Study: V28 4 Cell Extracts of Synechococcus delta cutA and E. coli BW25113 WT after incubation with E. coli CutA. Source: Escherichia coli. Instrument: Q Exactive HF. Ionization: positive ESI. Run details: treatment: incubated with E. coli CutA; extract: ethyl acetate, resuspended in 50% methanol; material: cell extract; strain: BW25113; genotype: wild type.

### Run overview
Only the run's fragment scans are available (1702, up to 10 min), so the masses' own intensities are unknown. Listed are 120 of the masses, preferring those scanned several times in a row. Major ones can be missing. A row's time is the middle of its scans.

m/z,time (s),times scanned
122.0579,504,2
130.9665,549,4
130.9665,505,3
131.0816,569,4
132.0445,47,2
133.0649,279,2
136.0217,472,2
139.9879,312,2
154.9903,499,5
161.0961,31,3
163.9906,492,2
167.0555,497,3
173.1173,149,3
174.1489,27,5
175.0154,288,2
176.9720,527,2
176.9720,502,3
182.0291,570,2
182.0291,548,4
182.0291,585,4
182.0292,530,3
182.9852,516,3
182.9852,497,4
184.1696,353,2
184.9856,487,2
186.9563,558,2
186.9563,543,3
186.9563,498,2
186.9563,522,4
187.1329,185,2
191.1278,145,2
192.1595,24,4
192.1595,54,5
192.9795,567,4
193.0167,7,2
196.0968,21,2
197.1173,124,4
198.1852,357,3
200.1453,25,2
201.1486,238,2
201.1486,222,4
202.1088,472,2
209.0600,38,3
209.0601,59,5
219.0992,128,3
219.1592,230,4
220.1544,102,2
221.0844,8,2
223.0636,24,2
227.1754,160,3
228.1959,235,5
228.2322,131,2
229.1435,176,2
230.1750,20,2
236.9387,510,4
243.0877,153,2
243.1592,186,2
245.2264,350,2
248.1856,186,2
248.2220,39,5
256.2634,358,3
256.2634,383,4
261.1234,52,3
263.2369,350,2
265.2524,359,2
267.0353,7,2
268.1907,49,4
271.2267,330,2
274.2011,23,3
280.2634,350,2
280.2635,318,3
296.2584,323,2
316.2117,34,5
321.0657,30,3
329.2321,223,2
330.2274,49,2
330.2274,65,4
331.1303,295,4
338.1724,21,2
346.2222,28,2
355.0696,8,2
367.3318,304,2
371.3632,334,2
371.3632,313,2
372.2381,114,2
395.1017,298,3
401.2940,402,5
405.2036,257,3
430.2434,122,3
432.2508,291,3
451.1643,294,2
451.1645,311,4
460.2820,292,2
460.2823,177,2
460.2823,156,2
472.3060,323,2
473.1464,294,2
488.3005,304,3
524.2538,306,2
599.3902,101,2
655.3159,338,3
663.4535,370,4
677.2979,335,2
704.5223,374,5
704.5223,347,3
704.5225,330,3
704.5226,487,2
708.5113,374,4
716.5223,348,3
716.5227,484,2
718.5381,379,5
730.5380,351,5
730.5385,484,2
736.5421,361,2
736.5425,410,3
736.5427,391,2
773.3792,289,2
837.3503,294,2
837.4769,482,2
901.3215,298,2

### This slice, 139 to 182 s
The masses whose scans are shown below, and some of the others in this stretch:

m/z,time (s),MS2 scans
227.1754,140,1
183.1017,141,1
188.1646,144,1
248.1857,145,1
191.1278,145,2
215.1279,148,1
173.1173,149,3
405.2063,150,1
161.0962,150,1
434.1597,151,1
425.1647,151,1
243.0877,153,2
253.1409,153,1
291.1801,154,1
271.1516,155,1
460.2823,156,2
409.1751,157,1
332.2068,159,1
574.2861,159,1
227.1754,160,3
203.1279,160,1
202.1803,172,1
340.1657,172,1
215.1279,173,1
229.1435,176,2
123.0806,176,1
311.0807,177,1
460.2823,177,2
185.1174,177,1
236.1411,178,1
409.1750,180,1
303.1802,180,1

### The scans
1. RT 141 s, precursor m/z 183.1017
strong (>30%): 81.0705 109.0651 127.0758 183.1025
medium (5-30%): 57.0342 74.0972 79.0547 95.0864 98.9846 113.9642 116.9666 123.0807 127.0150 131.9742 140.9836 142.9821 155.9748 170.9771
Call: Composition C10H15O3+; not identified further. Estimated probability 0.99.
Fragment ions:
  57.0342: C3H5O+
  79.0547: C6H7+
  81.0705: C6H9+
  95.0864: C7H11+
  109.0651: C7H9O+
  123.0807: C8H11O+
  127.0758: C7H11O2+
  183.1025: C10H15O3+ precursor

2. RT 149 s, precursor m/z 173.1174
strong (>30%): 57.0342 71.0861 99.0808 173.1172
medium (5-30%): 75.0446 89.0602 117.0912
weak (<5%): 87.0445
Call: Composition C9H17O3+; not identified further. Estimated probability 1.00.
Chance of each structure:
  [(2R)-2,3-dihydroxypropyl] hexanoate, CCCCCC(=O)OCC(O)CO as [M+H-H2O]+ 0.28
  oxiran-2-ylmethyl hexanoate, CCCCCC(=O)OCC1CO1 as [M+H]+ 0.07
  none of these 0.65
Fragment ions:
  57.0342: C3H5O+
  71.0861: C5H11+
  75.0446: C3H7O2+
  87.0445: C4H7O2+
  89.0602: C4H9O2+
  99.0808: C6H11O+
  117.0912: C6H13O2+
  173.1172: C9H17O3+ precursor

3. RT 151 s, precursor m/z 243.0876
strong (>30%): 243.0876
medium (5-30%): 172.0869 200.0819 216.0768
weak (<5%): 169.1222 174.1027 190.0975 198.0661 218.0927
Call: [M+H]+, C12H10N4O2, Cc1cc2nc3nc(O)nc(O)c3nc2cc1C, lumichrome [level 2].
Fragment ions:
  172.0869: C10H10N3+
  198.0661: C11H8N3O+
  200.0819: C11H10N3O+
  216.0768: C11H10N3O2+
  243.0876: C12H11N4O2+ precursor

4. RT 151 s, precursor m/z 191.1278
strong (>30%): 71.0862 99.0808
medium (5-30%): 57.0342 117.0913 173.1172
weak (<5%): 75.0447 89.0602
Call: Likely formula C9H18O4 ([M+H]+, ion C9H19O4+). Estimated probability 0.99.
Chance of each structure for C9H18O4 [M+H]+:
  [(2R)-2,3-dihydroxypropyl] hexanoate, CCCCCC(=O)OCC(O)CO 0.49
  none of these 0.51
Fragment ions:
  57.0342: C3H5O+
  71.0862: C5H11+
  99.0808: C6H11O+
  117.0913: C6H13O2+
  173.1172: C9H17O3+

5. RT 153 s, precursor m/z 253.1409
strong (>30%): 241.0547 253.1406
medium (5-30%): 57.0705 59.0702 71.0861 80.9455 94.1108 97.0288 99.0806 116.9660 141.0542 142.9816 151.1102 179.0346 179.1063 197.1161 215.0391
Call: Composition C12H22NaO4+; not identified further. Another ion of the same compound would help confirm this.

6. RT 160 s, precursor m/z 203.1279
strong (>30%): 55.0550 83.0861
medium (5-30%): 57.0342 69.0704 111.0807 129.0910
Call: Composition C10H19O4+; not identified further. Estimated probability 1.00.
Chance of each structure:
  O=C(CCCCCCO)OCC(O)CO as [M+H-H2O]+ (in silico) 0.11
  2,3-dihydroxypropyl hept-4-enoate, CCC=CCCC(=O)OCC(O)CO as [M+H]+ 0.04
  none of these 0.85
Fragment ions:
  55.0550: C4H7+
  57.0342: C3H5O+
  69.0704: C5H9+
  83.0861: C6H11+
  111.0807: C7H11O+
  129.0910: C7H13O2+

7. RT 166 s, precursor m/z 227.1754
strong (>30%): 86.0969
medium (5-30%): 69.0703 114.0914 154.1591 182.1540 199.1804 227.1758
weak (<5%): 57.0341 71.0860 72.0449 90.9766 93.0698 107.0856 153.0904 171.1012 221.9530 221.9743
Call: Composition C12H23N2O2+; not identified further. Estimated probability 1.00.
Fragment ions:
  69.0703: C5H9+
  72.0449: C3H6NO+
  86.0969: C5H12N+
  114.0914: C6H12NO+
  154.1591: C10H20N+
  182.1540: C11H20NO+
  199.1804: C11H23N2O+
  227.1758: C12H23N2O2+ precursor

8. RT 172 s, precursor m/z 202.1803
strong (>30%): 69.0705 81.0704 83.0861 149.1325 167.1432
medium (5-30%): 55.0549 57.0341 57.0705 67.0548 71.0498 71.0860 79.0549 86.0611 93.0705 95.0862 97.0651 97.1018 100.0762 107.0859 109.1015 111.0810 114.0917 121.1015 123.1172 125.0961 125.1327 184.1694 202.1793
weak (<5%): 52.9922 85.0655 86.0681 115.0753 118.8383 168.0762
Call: Composition C11H24NO2+; not identified further. Estimated probability 1.00.
Fragment ions:
  55.0549: C4H7+
  57.0341: C3H5O+
  57.0705: C4H9+
  67.0548: C5H7+
  69.0705: C5H9+
  71.0498: C4H7O+
  71.0860: C5H11+
  79.0549: C6H7+
  81.0704: C6H9+
  83.0861: C6H11+
  85.0655: C5H9O+
  86.0611: C4H8NO+
  93.0705: C7H9+
  95.0862: C7H11+
  97.0651: C6H9O+
  97.1018: C7H13+
  100.0762: C5H10NO+
  107.0859: C8H11+
  109.1015: C8H13+
  111.0810: C7H11O+
  114.0917: C6H12NO+
  121.1015: C9H13+
  123.1172: C9H15+
  125.0961: C8H13O+
  125.1327: C9H17+
  149.1325: C11H17+
  167.1432: C11H19O+
  184.1694: C11H22NO+
  202.1793: C11H24NO2+ precursor

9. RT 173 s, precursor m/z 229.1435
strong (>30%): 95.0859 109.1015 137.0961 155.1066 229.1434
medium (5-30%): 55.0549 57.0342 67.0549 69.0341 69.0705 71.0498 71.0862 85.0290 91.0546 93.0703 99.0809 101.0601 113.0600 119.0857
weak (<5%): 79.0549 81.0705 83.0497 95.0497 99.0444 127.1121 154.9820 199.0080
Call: Likely formula C12H20O4 ([M+H]+, ion C12H21O4+). Estimated probability 0.93.
Fragment ions:
  55.0549: C4H7+
  57.0342: C3H5O+
  67.0549: C5H7+
  69.0341: C4H5O+
  69.0705: C5H9+
  71.0498: C4H7O+
  71.0862: C5H11+
  85.0290: C4H5O2+
  91.0546: C7H7+
  93.0703: C7H9+
  95.0859: C7H11+
  99.0444: C5H7O2+
  99.0809: C6H11O+
  101.0601: C5H9O2+
  109.1015: C8H13+
  113.0600: C6H9O2+
  119.0857: C9H11+
  127.1121: C8H15O+
  137.0961: C9H13O+
  155.1066: C9H15O2+
  229.1434: C12H21O4+ precursor

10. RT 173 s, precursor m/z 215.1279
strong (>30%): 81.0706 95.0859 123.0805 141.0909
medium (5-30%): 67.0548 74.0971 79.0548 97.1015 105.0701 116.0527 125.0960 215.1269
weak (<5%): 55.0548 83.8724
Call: Composition C11H19O4+; not identified further. Estimated probability 1.00.
Fragment ions:
  55.0548: C4H7+
  67.0548: C5H7+
  79.0548: C6H7+
  81.0706: C6H9+
  95.0859: C7H11+
  97.1015: C7H13+
  105.0701: C8H9+
  123.0805: C8H11O+
  125.0960: C8H13O+
  141.0909: C8H13O2+
  215.1269: C11H19O4+ precursor

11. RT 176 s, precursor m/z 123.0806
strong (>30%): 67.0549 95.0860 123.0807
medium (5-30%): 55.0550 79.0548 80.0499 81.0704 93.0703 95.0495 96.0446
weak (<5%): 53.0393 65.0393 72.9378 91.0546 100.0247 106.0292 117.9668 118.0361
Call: Composition C8H11O+; not identified further. Estimated probability 1.00.
Fragment ions:
  55.0550: C4H7+
  67.0549: C5H7+
  79.0548: C6H7+
  81.0704: C6H9+
  93.0703: C7H9+
  95.0495: C6H7O+
  95.0860: C7H11+
  123.0807: C8H11O+ precursor

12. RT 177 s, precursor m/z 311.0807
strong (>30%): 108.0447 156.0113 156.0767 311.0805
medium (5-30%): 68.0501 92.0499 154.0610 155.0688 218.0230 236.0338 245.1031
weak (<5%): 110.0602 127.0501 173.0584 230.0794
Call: Putatively Sulfadimethoxine (C12H14N4O4S, [M+H]+): COc1cc(NS(=O)(=O)c2ccc(N)cc2)nc(OC)n1 Ambiguous: Sulfadoxine (COc1ncnc(NS(=O)(=O)c2ccc(N)cc2)c1OC) fits too.
Fragment ions:
  68.0501: C4H6N+
  92.0499: C6H6N+
  108.0447: C6H6NO+
  110.0602: C6H8NO+
  127.0501: C5H7N2O2+
  154.0610: C6H8N3O2+
  156.0113: C6H6NO2S+
  156.0767: C6H10N3O2+
  218.0230: C6H8N3O4S+
  245.1031: C12H13N4O2+
  311.0805: C12H15N4O4S+ precursor

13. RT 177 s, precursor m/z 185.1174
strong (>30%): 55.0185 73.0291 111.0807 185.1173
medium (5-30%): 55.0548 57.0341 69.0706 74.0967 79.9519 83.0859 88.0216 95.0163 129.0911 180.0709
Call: Composition C10H17O3+; not identified further. Estimated probability 0.96.
Chance of each structure for C10H16O3 [M+H]+:
  oxiran-2-ylmethyl hept-2-enoate, CCCCC=CC(=O)OCC1CO1 0.38
  none of these 0.62
Fragment ions:
  55.0185: C3H3O+
  55.0548: C4H7+
  57.0341: C3H5O+
  69.0706: C5H9+
  73.0291: C3H5O2+
  83.0859: C6H11+
  111.0807: C7H11O+
  129.0911: C7H13O2+
  185.1173: C10H17O3+ precursor

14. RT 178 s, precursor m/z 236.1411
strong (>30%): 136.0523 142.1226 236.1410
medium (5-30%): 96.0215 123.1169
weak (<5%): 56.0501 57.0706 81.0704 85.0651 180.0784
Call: Small ions: 142.1226 C8H16NO+, 123.1169 C9H15+.

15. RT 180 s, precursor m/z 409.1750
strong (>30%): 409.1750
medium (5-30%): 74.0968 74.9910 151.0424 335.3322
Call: Tentative composition C21H26N2NaO5+. Another ion of the same compound would help confirm this. Estimated probability 0.59.
Fragment ions:
  74.0968: C4H12N+
  409.1750: C21H26N2NaO5+ precursor

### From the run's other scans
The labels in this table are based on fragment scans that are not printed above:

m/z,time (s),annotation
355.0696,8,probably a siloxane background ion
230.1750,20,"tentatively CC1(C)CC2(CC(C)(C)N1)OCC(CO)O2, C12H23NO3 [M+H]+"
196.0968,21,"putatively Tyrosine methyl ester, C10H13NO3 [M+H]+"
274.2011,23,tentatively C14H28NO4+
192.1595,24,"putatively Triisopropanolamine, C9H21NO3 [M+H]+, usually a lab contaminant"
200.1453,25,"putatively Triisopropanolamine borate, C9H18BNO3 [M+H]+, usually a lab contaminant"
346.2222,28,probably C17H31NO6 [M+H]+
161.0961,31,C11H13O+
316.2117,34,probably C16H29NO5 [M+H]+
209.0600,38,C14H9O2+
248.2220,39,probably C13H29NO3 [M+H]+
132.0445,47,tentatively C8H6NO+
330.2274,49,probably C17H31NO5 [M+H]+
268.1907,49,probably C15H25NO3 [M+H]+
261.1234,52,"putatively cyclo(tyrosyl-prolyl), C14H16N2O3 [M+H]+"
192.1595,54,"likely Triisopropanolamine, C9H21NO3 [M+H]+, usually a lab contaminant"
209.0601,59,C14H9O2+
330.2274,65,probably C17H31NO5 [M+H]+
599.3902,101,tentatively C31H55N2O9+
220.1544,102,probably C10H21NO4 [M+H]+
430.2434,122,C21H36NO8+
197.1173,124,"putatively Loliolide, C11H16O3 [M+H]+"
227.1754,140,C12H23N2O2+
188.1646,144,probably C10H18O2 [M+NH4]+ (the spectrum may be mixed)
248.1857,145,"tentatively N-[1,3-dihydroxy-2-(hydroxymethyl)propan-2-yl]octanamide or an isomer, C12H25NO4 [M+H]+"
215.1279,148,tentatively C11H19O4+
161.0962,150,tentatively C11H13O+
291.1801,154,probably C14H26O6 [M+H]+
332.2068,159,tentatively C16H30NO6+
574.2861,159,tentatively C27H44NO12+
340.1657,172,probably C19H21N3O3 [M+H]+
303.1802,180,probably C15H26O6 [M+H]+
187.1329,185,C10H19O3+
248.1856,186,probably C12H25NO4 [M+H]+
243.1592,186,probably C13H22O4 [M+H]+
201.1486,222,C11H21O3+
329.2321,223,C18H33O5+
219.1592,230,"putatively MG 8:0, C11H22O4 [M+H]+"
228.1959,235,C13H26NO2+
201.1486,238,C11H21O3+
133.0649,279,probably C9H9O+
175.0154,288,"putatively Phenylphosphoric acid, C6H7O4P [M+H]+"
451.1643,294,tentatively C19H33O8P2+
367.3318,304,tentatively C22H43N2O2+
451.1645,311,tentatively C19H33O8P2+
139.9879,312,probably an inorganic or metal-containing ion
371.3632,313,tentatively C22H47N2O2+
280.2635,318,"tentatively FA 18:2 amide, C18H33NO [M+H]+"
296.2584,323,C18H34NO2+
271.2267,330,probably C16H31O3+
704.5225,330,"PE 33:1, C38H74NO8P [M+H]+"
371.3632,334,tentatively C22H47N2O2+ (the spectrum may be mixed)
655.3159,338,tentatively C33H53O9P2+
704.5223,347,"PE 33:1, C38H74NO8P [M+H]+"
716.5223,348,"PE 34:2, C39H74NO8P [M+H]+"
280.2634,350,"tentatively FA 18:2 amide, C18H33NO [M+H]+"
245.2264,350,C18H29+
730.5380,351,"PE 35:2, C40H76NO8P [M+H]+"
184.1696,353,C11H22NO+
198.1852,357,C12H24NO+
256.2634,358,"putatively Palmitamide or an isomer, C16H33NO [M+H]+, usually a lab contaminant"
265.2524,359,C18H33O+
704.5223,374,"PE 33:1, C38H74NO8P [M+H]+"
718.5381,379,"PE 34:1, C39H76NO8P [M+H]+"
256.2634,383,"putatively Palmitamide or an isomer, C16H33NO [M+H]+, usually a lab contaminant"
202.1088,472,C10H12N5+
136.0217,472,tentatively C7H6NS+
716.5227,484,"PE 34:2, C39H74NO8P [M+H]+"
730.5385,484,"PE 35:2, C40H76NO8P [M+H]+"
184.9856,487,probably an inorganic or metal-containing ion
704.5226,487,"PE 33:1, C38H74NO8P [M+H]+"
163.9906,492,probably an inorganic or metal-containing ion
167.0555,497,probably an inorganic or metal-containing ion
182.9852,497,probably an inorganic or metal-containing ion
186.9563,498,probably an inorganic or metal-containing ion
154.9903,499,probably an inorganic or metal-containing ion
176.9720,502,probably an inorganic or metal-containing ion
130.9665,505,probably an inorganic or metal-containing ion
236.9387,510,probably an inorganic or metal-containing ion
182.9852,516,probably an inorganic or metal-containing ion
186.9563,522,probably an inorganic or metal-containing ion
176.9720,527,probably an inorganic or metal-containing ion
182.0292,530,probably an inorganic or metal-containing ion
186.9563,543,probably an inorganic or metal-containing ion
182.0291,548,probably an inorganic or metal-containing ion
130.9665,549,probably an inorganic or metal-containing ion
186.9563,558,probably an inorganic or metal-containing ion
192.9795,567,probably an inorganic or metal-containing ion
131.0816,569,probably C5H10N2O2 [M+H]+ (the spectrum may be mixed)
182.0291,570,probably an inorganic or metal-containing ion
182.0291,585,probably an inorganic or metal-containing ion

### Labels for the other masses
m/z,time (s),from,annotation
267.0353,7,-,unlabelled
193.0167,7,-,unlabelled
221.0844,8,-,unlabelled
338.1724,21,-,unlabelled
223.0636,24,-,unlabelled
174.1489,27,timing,"probably [M+H-H2O]+ of the molecule that gives 192.1595 (putatively Triisopropanolamine), usually a lab contaminant"
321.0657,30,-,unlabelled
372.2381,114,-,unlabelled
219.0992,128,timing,probably [M+Na]+ of the molecule that gives 197.1173 (putatively Loliolide)
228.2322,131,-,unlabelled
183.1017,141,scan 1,C10H15O3+
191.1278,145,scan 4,probably C9H18O4 [M+H]+
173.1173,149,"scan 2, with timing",probably [M+H-H2O]+ of the molecule that gives 191.1278 (C9H18O4)
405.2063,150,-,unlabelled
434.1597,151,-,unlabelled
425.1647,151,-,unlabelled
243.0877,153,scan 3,"putatively lumichrome, C12H10N4O2 [M+H]+"
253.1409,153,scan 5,probably C12H22NaO4+
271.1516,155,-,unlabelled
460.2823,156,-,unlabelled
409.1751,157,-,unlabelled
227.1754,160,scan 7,C12H23N2O2+
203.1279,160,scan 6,C10H19O4+
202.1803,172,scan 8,C11H24NO2+
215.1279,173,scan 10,C11H19O4+
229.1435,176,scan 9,probably C12H20O4 [M+H]+
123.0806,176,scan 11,C8H11O+
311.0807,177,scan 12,"putatively Sulfadimethoxine or an isomer, C12H14N4O4S [M+H]+, often an added standard"
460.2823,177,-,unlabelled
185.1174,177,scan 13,C10H17O3+
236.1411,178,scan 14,unlabelled
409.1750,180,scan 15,tentatively C21H26N2NaO5+
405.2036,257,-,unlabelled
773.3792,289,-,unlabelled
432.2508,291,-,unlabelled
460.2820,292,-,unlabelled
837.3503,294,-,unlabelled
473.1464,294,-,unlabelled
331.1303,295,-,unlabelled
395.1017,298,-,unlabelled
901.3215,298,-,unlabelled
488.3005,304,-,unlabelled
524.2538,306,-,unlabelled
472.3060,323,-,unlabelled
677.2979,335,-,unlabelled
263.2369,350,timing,probably [M+H-NH3]+ of the molecule that gives 280.2634 (tentatively FA 18:2 amide)
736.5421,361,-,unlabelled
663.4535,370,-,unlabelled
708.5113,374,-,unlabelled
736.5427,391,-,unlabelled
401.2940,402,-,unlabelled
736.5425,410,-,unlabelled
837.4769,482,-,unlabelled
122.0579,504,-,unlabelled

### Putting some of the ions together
- At 24 s, 2 masses probably come from one molecule, putatively Triisopropanolamine (C9H21NO3), usually a lab contaminant: 192.1595 [M+H]+ and 174.1489 [M+H-H2O]+.
- At 124 s, 2 masses probably come from one molecule, putatively Loliolide (C11H16O3): 197.1173 [M+H]+ and 219.0992 [M+Na]+.
- At 145 s, 2 masses probably come from one molecule, C9H18O4: 191.1278 [M+H]+ and 173.1173 [M+H-H2O]+.
- At 350 s, 2 masses probably come from one molecule, tentatively FA 18:2 amide (C18H33NO): 280.2634 [M+H]+ and 263.2369 [M+H-NH3]+.